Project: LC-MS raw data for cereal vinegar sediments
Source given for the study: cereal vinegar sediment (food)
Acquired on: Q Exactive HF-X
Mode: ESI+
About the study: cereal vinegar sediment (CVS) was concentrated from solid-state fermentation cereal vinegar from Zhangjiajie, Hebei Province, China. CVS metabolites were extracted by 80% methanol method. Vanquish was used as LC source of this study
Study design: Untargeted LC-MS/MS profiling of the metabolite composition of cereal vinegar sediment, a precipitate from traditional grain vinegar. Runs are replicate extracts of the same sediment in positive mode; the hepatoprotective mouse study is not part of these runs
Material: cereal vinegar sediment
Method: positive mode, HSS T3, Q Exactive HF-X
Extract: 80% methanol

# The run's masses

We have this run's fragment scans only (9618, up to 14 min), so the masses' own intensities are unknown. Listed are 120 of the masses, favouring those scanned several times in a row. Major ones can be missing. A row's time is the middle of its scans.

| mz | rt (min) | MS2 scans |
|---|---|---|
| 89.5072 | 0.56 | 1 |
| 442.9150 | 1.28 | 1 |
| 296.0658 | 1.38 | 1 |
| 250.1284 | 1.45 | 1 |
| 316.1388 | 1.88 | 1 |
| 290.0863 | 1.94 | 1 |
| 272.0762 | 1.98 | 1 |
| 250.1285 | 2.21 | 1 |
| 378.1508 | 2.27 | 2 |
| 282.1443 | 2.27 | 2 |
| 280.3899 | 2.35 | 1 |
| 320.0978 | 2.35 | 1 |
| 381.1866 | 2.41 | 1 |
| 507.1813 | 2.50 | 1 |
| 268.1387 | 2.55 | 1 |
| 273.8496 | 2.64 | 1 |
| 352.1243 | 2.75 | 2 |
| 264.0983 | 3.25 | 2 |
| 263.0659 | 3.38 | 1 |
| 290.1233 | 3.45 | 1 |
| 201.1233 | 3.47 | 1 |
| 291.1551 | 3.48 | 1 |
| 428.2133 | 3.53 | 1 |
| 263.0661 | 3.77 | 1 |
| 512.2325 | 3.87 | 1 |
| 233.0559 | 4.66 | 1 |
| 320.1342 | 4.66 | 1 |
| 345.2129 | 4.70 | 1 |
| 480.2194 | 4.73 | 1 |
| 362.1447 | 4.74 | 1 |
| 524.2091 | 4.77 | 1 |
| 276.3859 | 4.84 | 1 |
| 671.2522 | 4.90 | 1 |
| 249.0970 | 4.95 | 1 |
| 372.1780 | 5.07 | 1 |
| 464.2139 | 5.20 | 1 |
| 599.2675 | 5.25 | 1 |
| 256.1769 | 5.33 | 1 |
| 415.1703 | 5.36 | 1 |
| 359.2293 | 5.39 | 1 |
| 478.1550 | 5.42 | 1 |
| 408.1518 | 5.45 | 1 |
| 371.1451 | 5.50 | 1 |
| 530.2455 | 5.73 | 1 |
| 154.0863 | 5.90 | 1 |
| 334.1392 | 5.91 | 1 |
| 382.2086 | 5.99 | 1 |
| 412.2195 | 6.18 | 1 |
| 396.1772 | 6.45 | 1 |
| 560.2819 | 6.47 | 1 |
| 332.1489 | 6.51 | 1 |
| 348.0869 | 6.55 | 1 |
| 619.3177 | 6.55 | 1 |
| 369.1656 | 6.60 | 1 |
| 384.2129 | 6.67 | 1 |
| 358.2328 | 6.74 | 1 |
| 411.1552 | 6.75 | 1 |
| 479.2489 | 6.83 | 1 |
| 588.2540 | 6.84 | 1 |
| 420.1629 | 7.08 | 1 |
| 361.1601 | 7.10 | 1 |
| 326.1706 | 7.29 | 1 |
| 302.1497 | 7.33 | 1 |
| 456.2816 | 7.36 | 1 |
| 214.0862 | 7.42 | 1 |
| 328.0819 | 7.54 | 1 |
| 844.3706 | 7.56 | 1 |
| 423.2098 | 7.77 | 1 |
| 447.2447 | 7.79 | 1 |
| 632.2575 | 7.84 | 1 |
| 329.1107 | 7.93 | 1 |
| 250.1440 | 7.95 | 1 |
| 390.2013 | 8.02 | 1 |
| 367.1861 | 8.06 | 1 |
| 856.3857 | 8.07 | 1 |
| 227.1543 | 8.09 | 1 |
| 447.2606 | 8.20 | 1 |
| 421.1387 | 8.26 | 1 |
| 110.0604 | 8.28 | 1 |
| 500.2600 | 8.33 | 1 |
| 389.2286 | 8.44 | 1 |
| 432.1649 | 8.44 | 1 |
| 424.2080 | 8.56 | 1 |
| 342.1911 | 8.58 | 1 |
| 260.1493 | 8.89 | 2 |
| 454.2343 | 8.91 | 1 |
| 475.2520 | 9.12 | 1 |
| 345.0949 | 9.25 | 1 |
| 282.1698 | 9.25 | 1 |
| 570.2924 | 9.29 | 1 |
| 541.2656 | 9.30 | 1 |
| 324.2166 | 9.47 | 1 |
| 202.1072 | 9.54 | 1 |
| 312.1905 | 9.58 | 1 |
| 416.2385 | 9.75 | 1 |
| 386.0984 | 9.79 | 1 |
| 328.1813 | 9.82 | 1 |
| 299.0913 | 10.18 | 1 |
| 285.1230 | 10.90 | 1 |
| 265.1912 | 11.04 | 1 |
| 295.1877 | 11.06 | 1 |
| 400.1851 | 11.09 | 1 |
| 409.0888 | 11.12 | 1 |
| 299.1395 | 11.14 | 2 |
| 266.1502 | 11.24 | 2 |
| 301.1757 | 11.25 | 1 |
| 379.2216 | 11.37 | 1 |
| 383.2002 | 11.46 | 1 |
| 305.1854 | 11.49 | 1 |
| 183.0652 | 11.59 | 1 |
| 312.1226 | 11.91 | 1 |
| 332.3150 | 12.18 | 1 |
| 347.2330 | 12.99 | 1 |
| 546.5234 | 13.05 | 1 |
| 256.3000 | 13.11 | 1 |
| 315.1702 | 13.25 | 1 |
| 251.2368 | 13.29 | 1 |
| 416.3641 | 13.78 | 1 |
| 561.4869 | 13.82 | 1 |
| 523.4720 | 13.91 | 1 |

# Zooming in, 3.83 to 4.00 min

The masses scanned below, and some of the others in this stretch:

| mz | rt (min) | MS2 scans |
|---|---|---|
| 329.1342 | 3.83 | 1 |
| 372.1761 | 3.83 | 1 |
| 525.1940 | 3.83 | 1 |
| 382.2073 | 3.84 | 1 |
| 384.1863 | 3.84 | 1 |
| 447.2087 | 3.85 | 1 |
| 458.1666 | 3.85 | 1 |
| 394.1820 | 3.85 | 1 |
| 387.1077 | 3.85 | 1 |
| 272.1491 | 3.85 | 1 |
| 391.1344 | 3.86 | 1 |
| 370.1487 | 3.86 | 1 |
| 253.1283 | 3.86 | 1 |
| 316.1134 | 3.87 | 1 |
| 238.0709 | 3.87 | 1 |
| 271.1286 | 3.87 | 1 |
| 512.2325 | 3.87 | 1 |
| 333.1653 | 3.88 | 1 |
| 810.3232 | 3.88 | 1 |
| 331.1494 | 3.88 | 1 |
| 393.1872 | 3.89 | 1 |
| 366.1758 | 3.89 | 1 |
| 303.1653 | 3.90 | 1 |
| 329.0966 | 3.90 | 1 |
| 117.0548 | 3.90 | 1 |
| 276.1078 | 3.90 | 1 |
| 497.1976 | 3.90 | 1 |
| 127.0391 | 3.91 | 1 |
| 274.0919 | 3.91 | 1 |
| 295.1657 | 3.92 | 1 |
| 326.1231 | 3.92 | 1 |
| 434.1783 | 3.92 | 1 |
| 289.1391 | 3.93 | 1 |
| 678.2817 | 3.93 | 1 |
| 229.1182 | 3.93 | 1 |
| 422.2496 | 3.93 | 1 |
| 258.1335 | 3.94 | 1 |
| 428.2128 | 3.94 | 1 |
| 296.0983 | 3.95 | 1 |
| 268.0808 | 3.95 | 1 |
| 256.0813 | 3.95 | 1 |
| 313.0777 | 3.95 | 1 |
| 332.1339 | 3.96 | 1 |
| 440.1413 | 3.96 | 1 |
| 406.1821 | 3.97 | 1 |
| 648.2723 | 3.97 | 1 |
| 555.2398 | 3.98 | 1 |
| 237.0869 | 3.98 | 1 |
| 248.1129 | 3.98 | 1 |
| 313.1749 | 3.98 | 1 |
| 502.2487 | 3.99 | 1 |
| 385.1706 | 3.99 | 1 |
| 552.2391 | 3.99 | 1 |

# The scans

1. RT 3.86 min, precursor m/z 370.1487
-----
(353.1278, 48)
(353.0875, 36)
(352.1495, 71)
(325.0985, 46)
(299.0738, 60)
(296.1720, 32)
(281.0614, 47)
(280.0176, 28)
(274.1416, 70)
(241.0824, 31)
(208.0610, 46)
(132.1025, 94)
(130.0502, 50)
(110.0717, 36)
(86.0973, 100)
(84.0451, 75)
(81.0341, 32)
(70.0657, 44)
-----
Fragments with one fitting formula: 132.1025 C6H14NO2+, 130.0502 C5H8NO3+, 110.0717 C5H8N3+, 86.0973 C5H12N+, 84.0451 C4H6NO+, 81.0341 C5H5O+, 70.0657 C4H8N+. Possible markers: 110.0717 (histidine immonium), 86.0973 (leucine or isoleucine immonium), 84.0451 (glutamate or glutamine fragment). Candidate ion formulas, none certain: C17H24NO8+, score 0.14.

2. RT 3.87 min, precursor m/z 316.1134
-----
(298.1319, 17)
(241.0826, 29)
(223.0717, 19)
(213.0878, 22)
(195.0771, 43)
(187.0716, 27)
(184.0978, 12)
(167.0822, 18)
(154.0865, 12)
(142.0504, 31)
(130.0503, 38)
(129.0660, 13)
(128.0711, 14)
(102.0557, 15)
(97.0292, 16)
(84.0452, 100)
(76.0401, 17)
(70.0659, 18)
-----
Ion C12H18N3O7+, likely [M+H]+ of C12H17N3O7; structure open. Confidence 0.76.
Peaks:
  70.0659 C4H8N+
  76.0401 C2H6NO2+
  84.0452 C4H6NO+
  97.0292 C5H5O2+
  102.0557 C4H8NO2+
  128.0711 C6H10NO2+ (C6H8N2O5 lost)
  129.0660 C5H9N2O2+ (C7H9NO5 lost)
  130.0503 C5H8NO3+ (C7H10N2O4 lost)
  142.0504 C6H8NO3+ (C6H10N2O4 lost)
  154.0865 C8H12NO2+ (C4H6N2O5 lost)
  167.0822 C8H11N2O2+ (C4H7NO5 lost)
  184.0978 C9H14NO3+ (C3H4N2O4 lost)
  187.0716 C7H11N2O4+ (C5H7NO3 lost)
  195.0771 C9H11N2O3+ (C3H7NO4 lost)
  213.0878 C9H13N2O4+ (C3H5NO3 lost)
  223.0717 C10H11N2O4+ (C2H7NO3 lost)
  241.0826 C10H13N2O5+ (C2H5NO2 lost)

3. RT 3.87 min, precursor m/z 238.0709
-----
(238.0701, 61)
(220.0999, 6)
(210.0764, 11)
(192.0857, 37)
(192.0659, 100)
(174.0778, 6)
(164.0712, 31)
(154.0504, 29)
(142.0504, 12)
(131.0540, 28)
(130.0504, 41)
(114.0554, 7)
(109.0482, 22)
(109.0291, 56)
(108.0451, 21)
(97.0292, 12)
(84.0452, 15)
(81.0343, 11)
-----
Ion formula C11H12NO5+; adduct and structure open. Confidence 1.00. Likely class: Carboxylic acids and derivatives.
Peaks:
  81.0343 C5H5O+ (C6H7NO4 lost)
  84.0452 C4H6NO+ (C7H6O4 lost)
  97.0292 C5H5O2+ (C6H7NO3 lost)
  108.0451 C6H6NO+ (C5H6O4 lost)
  109.0291 C6H5O2+ (C5H7NO3 lost)
  114.0554 C5H8NO2+ (C6H4O3 lost)
  130.0504 C5H8NO3+ (C6H4O2 lost)
  142.0504 C6H8NO3+ (C5H4O2 lost)
  154.0504 C7H8NO3+ (C4H4O2 lost)
  164.0712 C9H10NO2+ (C2H2O3 lost)
  192.0659 C10H10NO3+ (CH2O2 lost)
  210.0764 C10H12NO4+ (CO lost)
  238.0701 C11H12NO5+ (precursor)

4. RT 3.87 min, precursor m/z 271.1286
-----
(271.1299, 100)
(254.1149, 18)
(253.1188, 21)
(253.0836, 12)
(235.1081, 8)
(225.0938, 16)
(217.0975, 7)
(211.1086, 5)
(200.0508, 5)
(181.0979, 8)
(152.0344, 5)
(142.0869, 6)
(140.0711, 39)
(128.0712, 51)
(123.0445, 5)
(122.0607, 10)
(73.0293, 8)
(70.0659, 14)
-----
Ion formula C12H19N2O5+; adduct and structure open. Confidence 0.99.
Peaks:
  70.0659 C4H8N+
  73.0293 C3H5O2+ (C9H14N2O3 lost)
  122.0607 C7H8NO+ (C5H11NO4 lost)
  123.0445 C7H7O2+ (C5H12N2O3 lost)
  128.0712 C6H10NO2+ (C6H9NO3 lost)
  140.0711 C7H10NO2+ (C5H9NO3 lost)
  142.0869 C7H12NO2+ (C5H7NO3 lost)
  152.0344 C7H6NO3+ (C5H13NO2 lost)
  181.0979 C9H13N2O2+ (C3H6O3 lost)
  211.1086 C10H15N2O3+ (C2H4O2 lost)
  217.0975 C12H13N2O2+ (3 H2O lost)
  235.1081 C12H15N2O3+ (2 H2O lost)
  253.1188 C12H17N2O4+ (H2O lost)
  271.1299 C12H19N2O5+ (precursor)

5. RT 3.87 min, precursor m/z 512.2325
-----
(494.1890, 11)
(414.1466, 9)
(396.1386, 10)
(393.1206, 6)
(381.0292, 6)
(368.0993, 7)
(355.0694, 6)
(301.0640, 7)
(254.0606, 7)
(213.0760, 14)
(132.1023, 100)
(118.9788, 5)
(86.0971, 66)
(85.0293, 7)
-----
Fragments with one fitting formula: 132.1023 C6H14NO2+, 86.0971 C5H12N+, 85.0293 C4H5O2+. Possible markers: 86.0971 (leucine or isoleucine immonium).

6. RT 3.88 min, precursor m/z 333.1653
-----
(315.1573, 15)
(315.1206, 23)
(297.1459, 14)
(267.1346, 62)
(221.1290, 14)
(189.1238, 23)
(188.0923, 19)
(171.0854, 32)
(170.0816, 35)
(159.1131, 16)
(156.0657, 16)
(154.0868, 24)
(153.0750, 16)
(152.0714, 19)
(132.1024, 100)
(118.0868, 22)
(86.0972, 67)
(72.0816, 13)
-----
Tentative composition C14H25N2O7+. Confidence 0.82.
Peaks:
  72.0816 C4H10N+
  86.0972 C5H12N+
  118.0868 C5H12NO2+
  132.1024 C6H14NO2+
  152.0714 C8H10NO2+ (C6H15NO5 lost)
  154.0868 C8H12NO2+ (C6H13NO5 lost)
  156.0657 C7H10NO3+ (C7H15NO4 lost)
  159.1131 C7H15N2O2+ (C7H10O5 lost)
  170.0816 C8H12NO3+ (C6H13NO4 lost)
  188.0923 C8H14NO4+ (C6H11NO3 lost)
  189.1238 C8H17N2O3+ (C6H8O4 lost)
  221.1290 C12H17N2O2+
  267.1346 C13H19N2O4+
  297.1459 C14H21N2O5+ (2 H2O lost)
  315.1573 C14H23N2O6+ (H2O lost)

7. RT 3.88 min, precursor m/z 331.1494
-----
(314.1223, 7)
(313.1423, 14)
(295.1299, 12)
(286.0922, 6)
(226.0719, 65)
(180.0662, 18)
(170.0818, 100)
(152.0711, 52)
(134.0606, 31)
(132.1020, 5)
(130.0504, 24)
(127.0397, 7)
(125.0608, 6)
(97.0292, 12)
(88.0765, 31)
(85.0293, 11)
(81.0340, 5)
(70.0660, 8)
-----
Ion formula C14H23N2O7+; adduct and structure open. Confidence 0.98.
Peaks:
  70.0660 C4H8N+
  81.0340 C5H5O+
  85.0293 C4H5O2+
  88.0765 C4H10NO+
  97.0292 C5H5O2+
  125.0608 C7H9O2+
  127.0397 C6H7O3+
  130.0504 C5H8NO3+
  132.1020 C6H14NO2+ (C8H9NO5 lost)
  134.0606 C8H8NO+ (C6H15NO6 lost)
  152.0711 C8H10NO2+ (C6H13NO5 lost)
  170.0818 C8H12NO3+ (C6H11NO4 lost)
  180.0662 C9H10NO3+ (C5H13NO4 lost)
  226.0719 C10H12NO5+ (C4H11NO2 lost)
  295.1299 C14H19N2O5+ (2 H2O lost)

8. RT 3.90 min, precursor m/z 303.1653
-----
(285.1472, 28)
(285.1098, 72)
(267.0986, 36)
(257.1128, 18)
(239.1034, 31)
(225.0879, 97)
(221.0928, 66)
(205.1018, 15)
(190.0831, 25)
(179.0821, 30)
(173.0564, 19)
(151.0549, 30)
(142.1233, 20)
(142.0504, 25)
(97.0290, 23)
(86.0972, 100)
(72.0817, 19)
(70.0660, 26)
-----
Fragments with one fitting formula: 173.0564 C6H9N2O4+, 142.1233 C8H16NO+, 142.0504 C6H8NO3+, 97.0290 C5H5O2+, 86.0972 C5H12N+, 72.0817 C4H10N+, 70.0660 C4H8N+. Possible markers: 86.0972 (leucine or isoleucine immonium), 70.0660 (proline immonium).

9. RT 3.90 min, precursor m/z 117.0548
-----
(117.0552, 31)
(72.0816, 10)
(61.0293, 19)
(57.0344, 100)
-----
Ion formula C5H9O3+; adduct and structure open. Confidence 1.00.
Peaks:
  57.0344 C3H5O+ (C2H4O2 lost)
  61.0293 C2H5O2+ (C3H4O lost)
  117.0552 C5H9O3+ (precursor)

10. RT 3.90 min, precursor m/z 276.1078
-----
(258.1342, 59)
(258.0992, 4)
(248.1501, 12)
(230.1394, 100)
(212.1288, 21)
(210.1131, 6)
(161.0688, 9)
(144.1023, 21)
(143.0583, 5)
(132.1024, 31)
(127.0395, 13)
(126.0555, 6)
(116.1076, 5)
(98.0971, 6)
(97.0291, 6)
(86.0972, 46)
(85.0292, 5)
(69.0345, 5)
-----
Fragments with one fitting formula: 144.1023 C7H14NO2+, 132.1024 C6H14NO2+, 127.0395 C6H7O3+, 126.0555 C6H8NO2+, 98.0971 C6H12N+, 97.0291 C5H5O2+, 86.0972 C5H12N+. Possible markers: 86.0972 (leucine or isoleucine immonium).

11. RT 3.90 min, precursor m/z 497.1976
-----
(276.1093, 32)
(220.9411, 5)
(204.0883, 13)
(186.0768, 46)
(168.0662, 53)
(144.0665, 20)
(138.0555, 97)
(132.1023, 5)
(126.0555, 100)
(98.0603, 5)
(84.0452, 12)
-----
[M+H]+ of (NAG)(NAM)-None (C19H32N2O13); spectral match. CC(=O)NC1C(OC2C(CO)OC(O)C(NC(C)=O)C2OC(C)C(=O)O)OC(CO)C(O)C1O.
Peaks:
  84.0452 C4H6NO+
  98.0603 C5H8NO+
  126.0555 C6H8NO2+
  138.0555 C7H8NO2+
  144.0665 C6H10NO3+
  168.0662 C8H10NO3+
  186.0768 C8H12NO4+
  204.0883 C8H14NO5+ HexNAc oxonium
  276.1093 C11H18NO7+

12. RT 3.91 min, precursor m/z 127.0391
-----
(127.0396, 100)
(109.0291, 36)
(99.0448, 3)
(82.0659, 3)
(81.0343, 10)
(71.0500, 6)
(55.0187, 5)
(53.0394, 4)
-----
Ion formula C6H7O3+; adduct and structure open. May be an in-source fragment. Confidence 1.00.
Peaks:
  53.0394 C4H5+ (C2H2O3 lost)
  55.0187 C3H3O+ (C3H4O2 lost)
  71.0500 C4H7O+ (C2O2 lost)
  81.0343 C5H5O+ (CH2O2 lost)
  99.0448 C5H7O2+ (CO lost)
  109.0291 C6H5O2+ (H2O lost)
  127.0396 C6H7O3+ (precursor)

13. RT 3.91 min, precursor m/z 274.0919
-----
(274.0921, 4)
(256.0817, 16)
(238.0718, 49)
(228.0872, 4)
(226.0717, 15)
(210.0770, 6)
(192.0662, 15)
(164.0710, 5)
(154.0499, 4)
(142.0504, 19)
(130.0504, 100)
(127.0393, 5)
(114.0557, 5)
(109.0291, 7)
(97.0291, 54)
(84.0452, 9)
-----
Ion formula C11H16NO7+; adduct and structure open. Confidence 0.99. Likely class: Carboxylic acids and derivatives.
Possible structures for C11H17NO8 [M+H-H2O]+ (probability):
  N-Fructosyl pyroglutamate, O=C(O)C1CCC(=O)N1CC1(O)OC(CO)C(O)C1O (0.12)
  O=C(O)C1CCC(=O)N1CC1(O)OCC(O)C(O)C1O (0.07)
  O=C(CN1C(=O)CCC1C(=O)O)C(O)C(O)C(O)CO (0.04)
  none of these (0.77)
Peaks:
  84.0452 C4H6NO+ (C7H10O6 lost)
  97.0291 C5H5O2+ (C6H11NO5 lost)
  109.0291 C6H5O2+ (C5H11NO5 lost)
  114.0557 C5H8NO2+ (C6H8O5 lost)
  127.0393 C6H7O3+ (C5H9NO4 lost)
  130.0504 C5H8NO3+ (C6H8O4 lost)
  142.0504 C6H8NO3+ (C5H8O4 lost)
  154.0499 C7H8NO3+ (C4H8O4 lost)
  164.0710 C9H10NO2+ (C2H6O5 lost)
  192.0662 C10H10NO3+
  210.0770 C10H12NO4+ (CH2O2 + H2O lost)
  226.0717 C10H12NO5+ (CH4O2 lost)
  228.0872 C10H14NO5+ (CH2O2 lost)
  238.0718 C11H12NO5+ (2 H2O lost)
  274.0921 C11H16NO7+ (precursor)

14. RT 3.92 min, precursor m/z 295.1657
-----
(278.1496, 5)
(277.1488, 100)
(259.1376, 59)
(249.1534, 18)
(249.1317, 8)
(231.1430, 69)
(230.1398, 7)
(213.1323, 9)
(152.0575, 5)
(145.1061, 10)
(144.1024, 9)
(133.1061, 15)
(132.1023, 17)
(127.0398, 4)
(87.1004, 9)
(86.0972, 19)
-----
Fragments with one fitting formula: 144.1024 C7H14NO2+, 132.1023 C6H14NO2+, 86.0972 C5H12N+. Possible markers: 86.0972 (leucine or isoleucine immonium).

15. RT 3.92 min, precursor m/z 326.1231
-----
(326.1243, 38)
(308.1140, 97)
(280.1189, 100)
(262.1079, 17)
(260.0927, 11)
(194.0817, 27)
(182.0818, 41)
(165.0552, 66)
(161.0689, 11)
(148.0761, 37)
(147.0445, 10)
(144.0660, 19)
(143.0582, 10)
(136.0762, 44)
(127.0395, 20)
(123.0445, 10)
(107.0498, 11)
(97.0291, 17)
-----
[M+H-H2O]+ of C15H21NO8; probably N-Fructosyl tyrosine, O=C(O)C(Cc1ccc(O)cc1)NCC1(O)OC(CO)C(O)C1O or a near isomer. Confidence 0.72. Likely class: Carboxylic acids and derivatives.
Possible structures for C15H21NO8 [M+H-H2O]+ (probability):
  N-Fructosyl tyrosine, O=C(O)C(Cc1ccc(O)cc1)NCC1(O)OC(CO)C(O)C1O (0.25)
  N-(1-deoxy-fructopyranos-1-yl)-tyrosine betaine, O=C(O)C(Cc1ccc(O)cc1)NCC1(O)OCC(O)C(O)C1O (0.12)
  O=C(O)C(Cc1ccc(O)cc1)NCC(=O)C(O)C(O)C(O)CO (0.08)
  O=C(O)C(Cc1ccc(O)cc1)NC1(CO)OC(CO)C(O)C1O (0.07)
  none of these (0.48)
Peaks:
  97.0291 C5H5O2+
  107.0498 C7H7O+
  123.0445 C7H7O2+
  127.0395 C6H7O3+ (C9H13NO4 lost)
  136.0762 C8H10NO+ (C7H10O6 lost)
  144.0660 C6H10NO3+ (C9H10O4 lost)
  147.0445 C9H7O2+ (C6H13NO5 lost)
  148.0761 C9H10NO+ (C6H10O6 lost)
  165.0552 C9H9O3+ (C6H11NO4 lost)
  182.0818 C9H12NO3+ (C6H8O4 lost)
  194.0817 C10H12NO3+ (C5H8O4 lost)
  260.0927 C14H14NO4+
  262.1079 C14H16NO4+ (CH2O2 + H2O lost)
  280.1189 C14H18NO5+ (CH2O2 lost)
  308.1140 C15H18NO6+ (H2O lost)
  326.1243 C15H20NO7+ (precursor)

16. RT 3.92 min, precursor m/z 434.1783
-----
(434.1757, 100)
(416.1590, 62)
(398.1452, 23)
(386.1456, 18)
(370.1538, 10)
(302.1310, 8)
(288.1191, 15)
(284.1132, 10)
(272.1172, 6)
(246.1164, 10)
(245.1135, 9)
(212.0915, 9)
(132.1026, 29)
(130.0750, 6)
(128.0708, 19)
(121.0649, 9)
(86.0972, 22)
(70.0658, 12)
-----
Fragments with one fitting formula: 132.1026 C6H14NO2+, 86.0972 C5H12N+, 70.0658 C4H8N+. Possible markers: 86.0972 (leucine or isoleucine immonium), 70.0658 (proline immonium).

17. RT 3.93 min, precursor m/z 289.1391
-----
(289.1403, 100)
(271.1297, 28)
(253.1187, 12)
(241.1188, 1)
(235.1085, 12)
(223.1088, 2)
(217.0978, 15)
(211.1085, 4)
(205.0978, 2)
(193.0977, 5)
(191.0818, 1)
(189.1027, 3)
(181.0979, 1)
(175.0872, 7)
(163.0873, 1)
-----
Ion C12H21N2O6+, likely [M+H]+ of C12H20N2O6; structure open. Confidence 0.99. Likely class: Diazines.
Possible structures for C12H20N2O6 [M+H]+ (probability):
  4-[6-(2,3,4-trihydroxybutyl)pyrazin-2-yl]butane-1,2,3-triol, OCC(O)C(O)Cc1cncc(CC(O)C(O)CO)n1 (0.13)
  1-[5-(3,4-dihydroxybutyl)pyrazin-2-yl]butane-1,2,3,4-tetrol, OCC(O)CCc1cnc(C(O)C(O)C(O)CO)cn1 (0.09)
  4-[5-(2,3,4-trihydroxybutyl)pyrazin-2-yl]butane-1,2,3-triol, OCC(O)C(O)Cc1cnc(CC(O)C(O)CO)cn1 (in silico) (0.06)
  1-[5-(4,4-dihydroxybutyl)pyrazin-2-yl]butane-1,2,3,4-tetrol, OCC(O)C(O)C(O)c1cnc(CCCC(O)O)cn1 (0.03)
  none of these (0.69)
Peaks:
  163.0873 C9H11N2O+
  175.0872 C10H11N2O+
  181.0979 C9H13N2O2+ (C3H8O4 lost)
  189.1027 C11H13N2O+
  191.0818 C10H11N2O2+
  193.0977 C10H13N2O2+
  205.0978 C11H13N2O2+
  211.1085 C10H15N2O3+ (C2H6O3 lost)
  217.0978 C12H13N2O2+
  223.1088 C11H15N2O3+
  235.1085 C12H15N2O3+ (3 H2O lost)
  241.1188 C11H17N2O4+ (CH4O2 lost)
  253.1187 C12H17N2O4+ (2 H2O lost)
  271.1297 C12H19N2O5+ (H2O lost)
  289.1403 C12H21N2O6+ (precursor)

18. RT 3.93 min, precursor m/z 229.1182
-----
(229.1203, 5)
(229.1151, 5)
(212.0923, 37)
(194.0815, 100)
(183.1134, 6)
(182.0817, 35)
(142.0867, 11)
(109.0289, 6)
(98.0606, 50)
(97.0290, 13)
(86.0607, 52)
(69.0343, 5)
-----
Ion formula C10H17N2O4+; adduct and structure open. Confidence 1.00.
Peaks:
  69.0343 C4H5O+ (C6H12N2O3 lost)
  86.0607 C4H8NO+ (C6H9NO3 lost)
  97.0290 C5H5O2+ (C5H12N2O2 lost)
  98.0606 C5H8NO+ (C5H9NO3 lost)
  109.0289 C6H5O2+ (C4H12N2O2 lost)
  142.0867 C7H12NO2+ (C3H5NO2 lost)
  182.0817 C9H12NO3+ (CH5NO lost)
  183.1134 C9H15N2O2+ (CH2O2 lost)
  194.0815 C10H12NO3+ (H2O + NH3 lost)
  212.0923 C10H14NO4+ (NH3 lost)
  229.1203 C10H17N2O4+ (precursor)

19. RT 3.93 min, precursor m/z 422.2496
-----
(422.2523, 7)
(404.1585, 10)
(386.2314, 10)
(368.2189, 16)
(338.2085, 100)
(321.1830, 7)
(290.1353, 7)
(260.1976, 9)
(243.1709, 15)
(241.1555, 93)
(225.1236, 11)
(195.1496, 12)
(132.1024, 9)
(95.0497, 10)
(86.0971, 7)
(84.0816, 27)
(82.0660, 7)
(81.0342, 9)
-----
Ion C18H36N3O8+, likely [M+H]+ of C18H35N3O8; structure open. Confidence 0.90. Likely class: Carboxylic acids and derivatives.
Peaks:
  81.0342 C5H5O+
  82.0660 C5H8N+
  84.0816 C5H10N+
  86.0971 C5H12N+
  95.0497 C6H7O+
  132.1024 C6H14NO2+
  195.1496 C11H19N2O+
  225.1236 C11H17N2O3+
  241.1555 C12H21N2O3+ (C6H15NO5 lost)
  243.1709 C12H23N2O3+ (C6H13NO5 lost)
  260.1976 C12H26N3O3+ (C6H10O5 lost)
  290.1353 C11H20N3O6+ (C7H16O2 lost)
  321.1830 C17H25N2O4+
  338.2085 C17H28N3O4+
  368.2189 C18H30N3O5+ (3 H2O lost)
  386.2314 C18H32N3O6+ (2 H2O lost)
  422.2523 C18H36N3O8+ (precursor)

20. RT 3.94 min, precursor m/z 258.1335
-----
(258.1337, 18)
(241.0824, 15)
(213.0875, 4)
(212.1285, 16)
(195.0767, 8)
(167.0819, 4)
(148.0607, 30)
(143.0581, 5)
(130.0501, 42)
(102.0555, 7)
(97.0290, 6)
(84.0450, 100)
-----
Ion C12H20NO5+, likely [M+H]+ of C12H19NO5; structure open. Confidence 0.84. Likely class: Carboxylic acids and derivatives.
Possible structures for C12H19NO5 [M+H]+ (probability):
  2-[[(E)-hept-2-enoyl]amino]pentanedioic acid, CCCCC=CC(=O)NC(CCC(=O)O)C(=O)O (0.08)
  2-(cyclohexanecarbonylamino)pentanedioic acid, O=C(O)CCC(NC(=O)C1CCCCC1)C(=O)O (0.08)
  none of these (0.84)
Peaks:
  84.0450 C4H6NO+ (C8H14O4 lost)
  97.0290 C5H5O2+ (C7H15NO3 lost)
  102.0555 C4H8NO2+ (C8H12O3 lost)
  130.0501 C5H8NO3+ (C7H12O2 lost)
  148.0607 C5H10NO4+ (C7H10O lost)
  212.1285 C11H18NO3+ (CH2O2 lost)
  258.1337 C12H20NO5+ (precursor)

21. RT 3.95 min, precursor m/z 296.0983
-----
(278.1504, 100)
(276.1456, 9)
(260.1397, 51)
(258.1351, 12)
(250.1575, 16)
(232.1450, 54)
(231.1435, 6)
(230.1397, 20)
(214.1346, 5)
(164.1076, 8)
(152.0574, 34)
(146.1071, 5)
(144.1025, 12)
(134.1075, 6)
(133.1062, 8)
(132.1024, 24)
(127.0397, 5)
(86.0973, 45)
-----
Fragments with one fitting formula: 132.1024 C6H14NO2+, 127.0397 C6H7O3+, 86.0973 C5H12N+. Possible markers: 86.0973 (leucine or isoleucine immonium).

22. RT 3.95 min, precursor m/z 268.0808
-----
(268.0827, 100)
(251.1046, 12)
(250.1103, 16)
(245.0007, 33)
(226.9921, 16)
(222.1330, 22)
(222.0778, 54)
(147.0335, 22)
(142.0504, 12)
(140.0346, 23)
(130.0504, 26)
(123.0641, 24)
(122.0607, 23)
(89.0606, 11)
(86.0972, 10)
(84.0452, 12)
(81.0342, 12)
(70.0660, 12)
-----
Fragments with one fitting formula: 142.0504 C6H8NO3+, 140.0346 C6H6NO3+, 130.0504 C5H8NO3+, 122.0607 C7H8NO+, 89.0606 C4H9O2+, 86.0972 C5H12N+, 84.0452 C4H6NO+, 81.0342 C5H5O+, 70.0660 C4H8N+. Possible markers: 89.0606 (polyethylene glycol unit), 86.0972 (leucine or isoleucine immonium), 84.0452 (glutamate or glutamine fragment).

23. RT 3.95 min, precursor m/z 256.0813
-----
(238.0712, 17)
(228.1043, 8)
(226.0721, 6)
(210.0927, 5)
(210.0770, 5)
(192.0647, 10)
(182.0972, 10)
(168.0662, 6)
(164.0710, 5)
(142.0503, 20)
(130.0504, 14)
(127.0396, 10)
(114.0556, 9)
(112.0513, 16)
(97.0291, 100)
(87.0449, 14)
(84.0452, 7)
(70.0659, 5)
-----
Ion formula C11H14NO6+; adduct and structure open. Confidence 0.99.
Peaks:
  70.0659 C4H8N+ (C7H6O6 lost)
  84.0452 C4H6NO+ (C7H8O5 lost)
  87.0449 C4H7O2+ (C7H7NO4 lost)
  97.0291 C5H5O2+ (C6H9NO4 lost)
  114.0556 C5H8NO2+ (C6H6O4 lost)
  127.0396 C6H7O3+ (C5H7NO3 lost)
  130.0504 C5H8NO3+ (C6H6O3 lost)
  142.0503 C6H8NO3+ (C5H6O3 lost)
  164.0710 C9H10NO2+ (C2H4O4 lost)
  168.0662 C8H10NO3+ (C3H4O3 lost)
  210.0770 C10H12NO4+ (CH2O2 lost)
  226.0721 C10H12NO5+ (CH2O lost)
  238.0712 C11H12NO5+ (H2O lost)

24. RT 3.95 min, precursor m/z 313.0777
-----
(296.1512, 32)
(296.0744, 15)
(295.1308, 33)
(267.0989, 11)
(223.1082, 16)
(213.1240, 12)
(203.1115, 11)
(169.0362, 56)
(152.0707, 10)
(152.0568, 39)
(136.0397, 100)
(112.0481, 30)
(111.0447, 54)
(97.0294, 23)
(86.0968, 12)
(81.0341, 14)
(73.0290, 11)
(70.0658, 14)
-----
Fragments with one fitting formula: 111.0447 C6H7O2+, 97.0294 C5H5O2+, 86.0968 C5H12N+, 81.0341 C5H5O+, 73.0290 C3H5O2+, 70.0658 C4H8N+. Candidate ion formulas, none certain: C11H13N4O7+, score 0.29.

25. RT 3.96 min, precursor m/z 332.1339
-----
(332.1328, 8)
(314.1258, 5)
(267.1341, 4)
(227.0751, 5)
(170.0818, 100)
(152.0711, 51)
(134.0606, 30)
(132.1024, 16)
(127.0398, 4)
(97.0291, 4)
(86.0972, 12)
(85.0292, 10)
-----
Ion formula C14H22NO8+; adduct and structure open. Confidence 1.00.
Peaks:
  85.0292 C4H5O2+
  86.0972 C5H12N+
  97.0291 C5H5O2+
  127.0398 C6H7O3+
  132.1024 C6H14NO2+
  134.0606 C8H8NO+ (C6H14O7 lost)
  152.0711 C8H10NO2+ (C6H12O6 lost)
  170.0818 C8H12NO3+ (C6H10O5 lost)
  314.1258 C14H20NO7+ (H2O lost)
  332.1328 C14H22NO8+ (precursor)

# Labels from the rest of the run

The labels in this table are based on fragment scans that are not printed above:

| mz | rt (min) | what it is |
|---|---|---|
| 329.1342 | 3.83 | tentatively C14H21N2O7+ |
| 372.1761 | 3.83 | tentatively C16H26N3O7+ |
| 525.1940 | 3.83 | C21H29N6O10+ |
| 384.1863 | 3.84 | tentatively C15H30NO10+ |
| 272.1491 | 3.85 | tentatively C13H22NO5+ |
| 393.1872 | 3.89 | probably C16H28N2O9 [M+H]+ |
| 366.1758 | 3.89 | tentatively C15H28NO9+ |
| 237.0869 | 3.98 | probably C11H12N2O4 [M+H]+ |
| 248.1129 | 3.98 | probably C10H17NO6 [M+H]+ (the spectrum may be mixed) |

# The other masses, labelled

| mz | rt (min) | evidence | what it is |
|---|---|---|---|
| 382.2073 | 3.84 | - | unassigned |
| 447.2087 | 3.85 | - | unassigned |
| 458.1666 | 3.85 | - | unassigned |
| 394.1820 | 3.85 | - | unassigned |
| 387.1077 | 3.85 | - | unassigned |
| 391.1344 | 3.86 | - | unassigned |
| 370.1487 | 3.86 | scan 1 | unassigned |
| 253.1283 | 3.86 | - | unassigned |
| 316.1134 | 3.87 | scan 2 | probably C12H17N3O7 [M+H]+ |
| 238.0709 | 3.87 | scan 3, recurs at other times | C11H12NO5+ (perhaps background, or a peak's tail) |
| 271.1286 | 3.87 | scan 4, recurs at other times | C12H19N2O5+ (perhaps background, or a peak's tail) |
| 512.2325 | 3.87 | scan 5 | unassigned |
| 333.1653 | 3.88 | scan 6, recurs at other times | tentatively C14H25N2O7+ (perhaps background, or a peak's tail) |
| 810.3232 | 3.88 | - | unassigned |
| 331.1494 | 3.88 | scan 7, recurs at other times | C14H23N2O7+ (perhaps background, or a peak's tail) |
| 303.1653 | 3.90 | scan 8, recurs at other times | unassigned (perhaps background, or a peak's tail) |
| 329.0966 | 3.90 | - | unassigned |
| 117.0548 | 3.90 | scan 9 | C5H9O3+ |
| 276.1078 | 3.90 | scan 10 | unassigned |
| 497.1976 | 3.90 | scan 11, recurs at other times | putatively (NAG)(NAM)-None, C19H32N2O13 [M+H]+ (perhaps background, or a peak's tail) |
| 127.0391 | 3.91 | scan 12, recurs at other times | C6H7O3+ (perhaps background, or a peak's tail) |
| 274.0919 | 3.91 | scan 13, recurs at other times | C11H16NO7+ (perhaps background, or a peak's tail) |
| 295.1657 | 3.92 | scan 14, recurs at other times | unassigned (perhaps background, or a peak's tail) |
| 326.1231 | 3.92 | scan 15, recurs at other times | likely N-Fructosyl tyrosine or an isomer, C15H21NO8 [M+H-H2O]+ (perhaps background, or a peak's tail) |
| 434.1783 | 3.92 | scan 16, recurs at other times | unassigned (perhaps background, or a peak's tail) |
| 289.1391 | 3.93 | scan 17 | probably C12H20N2O6 [M+H]+ |
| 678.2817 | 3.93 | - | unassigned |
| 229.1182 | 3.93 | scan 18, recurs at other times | C10H17N2O4+ (perhaps background, or a peak's tail) |
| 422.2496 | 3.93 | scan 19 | probably C18H35N3O8 [M+H]+ |
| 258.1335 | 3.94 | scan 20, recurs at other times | probably C12H19NO5 [M+H]+ (perhaps background, or a peak's tail) |
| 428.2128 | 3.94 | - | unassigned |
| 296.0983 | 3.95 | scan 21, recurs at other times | unassigned (perhaps background, or a peak's tail) |
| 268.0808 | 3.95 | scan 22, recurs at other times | unassigned (perhaps background, or a peak's tail) |
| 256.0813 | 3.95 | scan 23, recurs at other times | C11H14NO6+ (perhaps background, or a peak's tail) |
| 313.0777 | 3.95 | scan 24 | unassigned |
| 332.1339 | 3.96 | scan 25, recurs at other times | C14H22NO8+ (perhaps background, or a peak's tail) |
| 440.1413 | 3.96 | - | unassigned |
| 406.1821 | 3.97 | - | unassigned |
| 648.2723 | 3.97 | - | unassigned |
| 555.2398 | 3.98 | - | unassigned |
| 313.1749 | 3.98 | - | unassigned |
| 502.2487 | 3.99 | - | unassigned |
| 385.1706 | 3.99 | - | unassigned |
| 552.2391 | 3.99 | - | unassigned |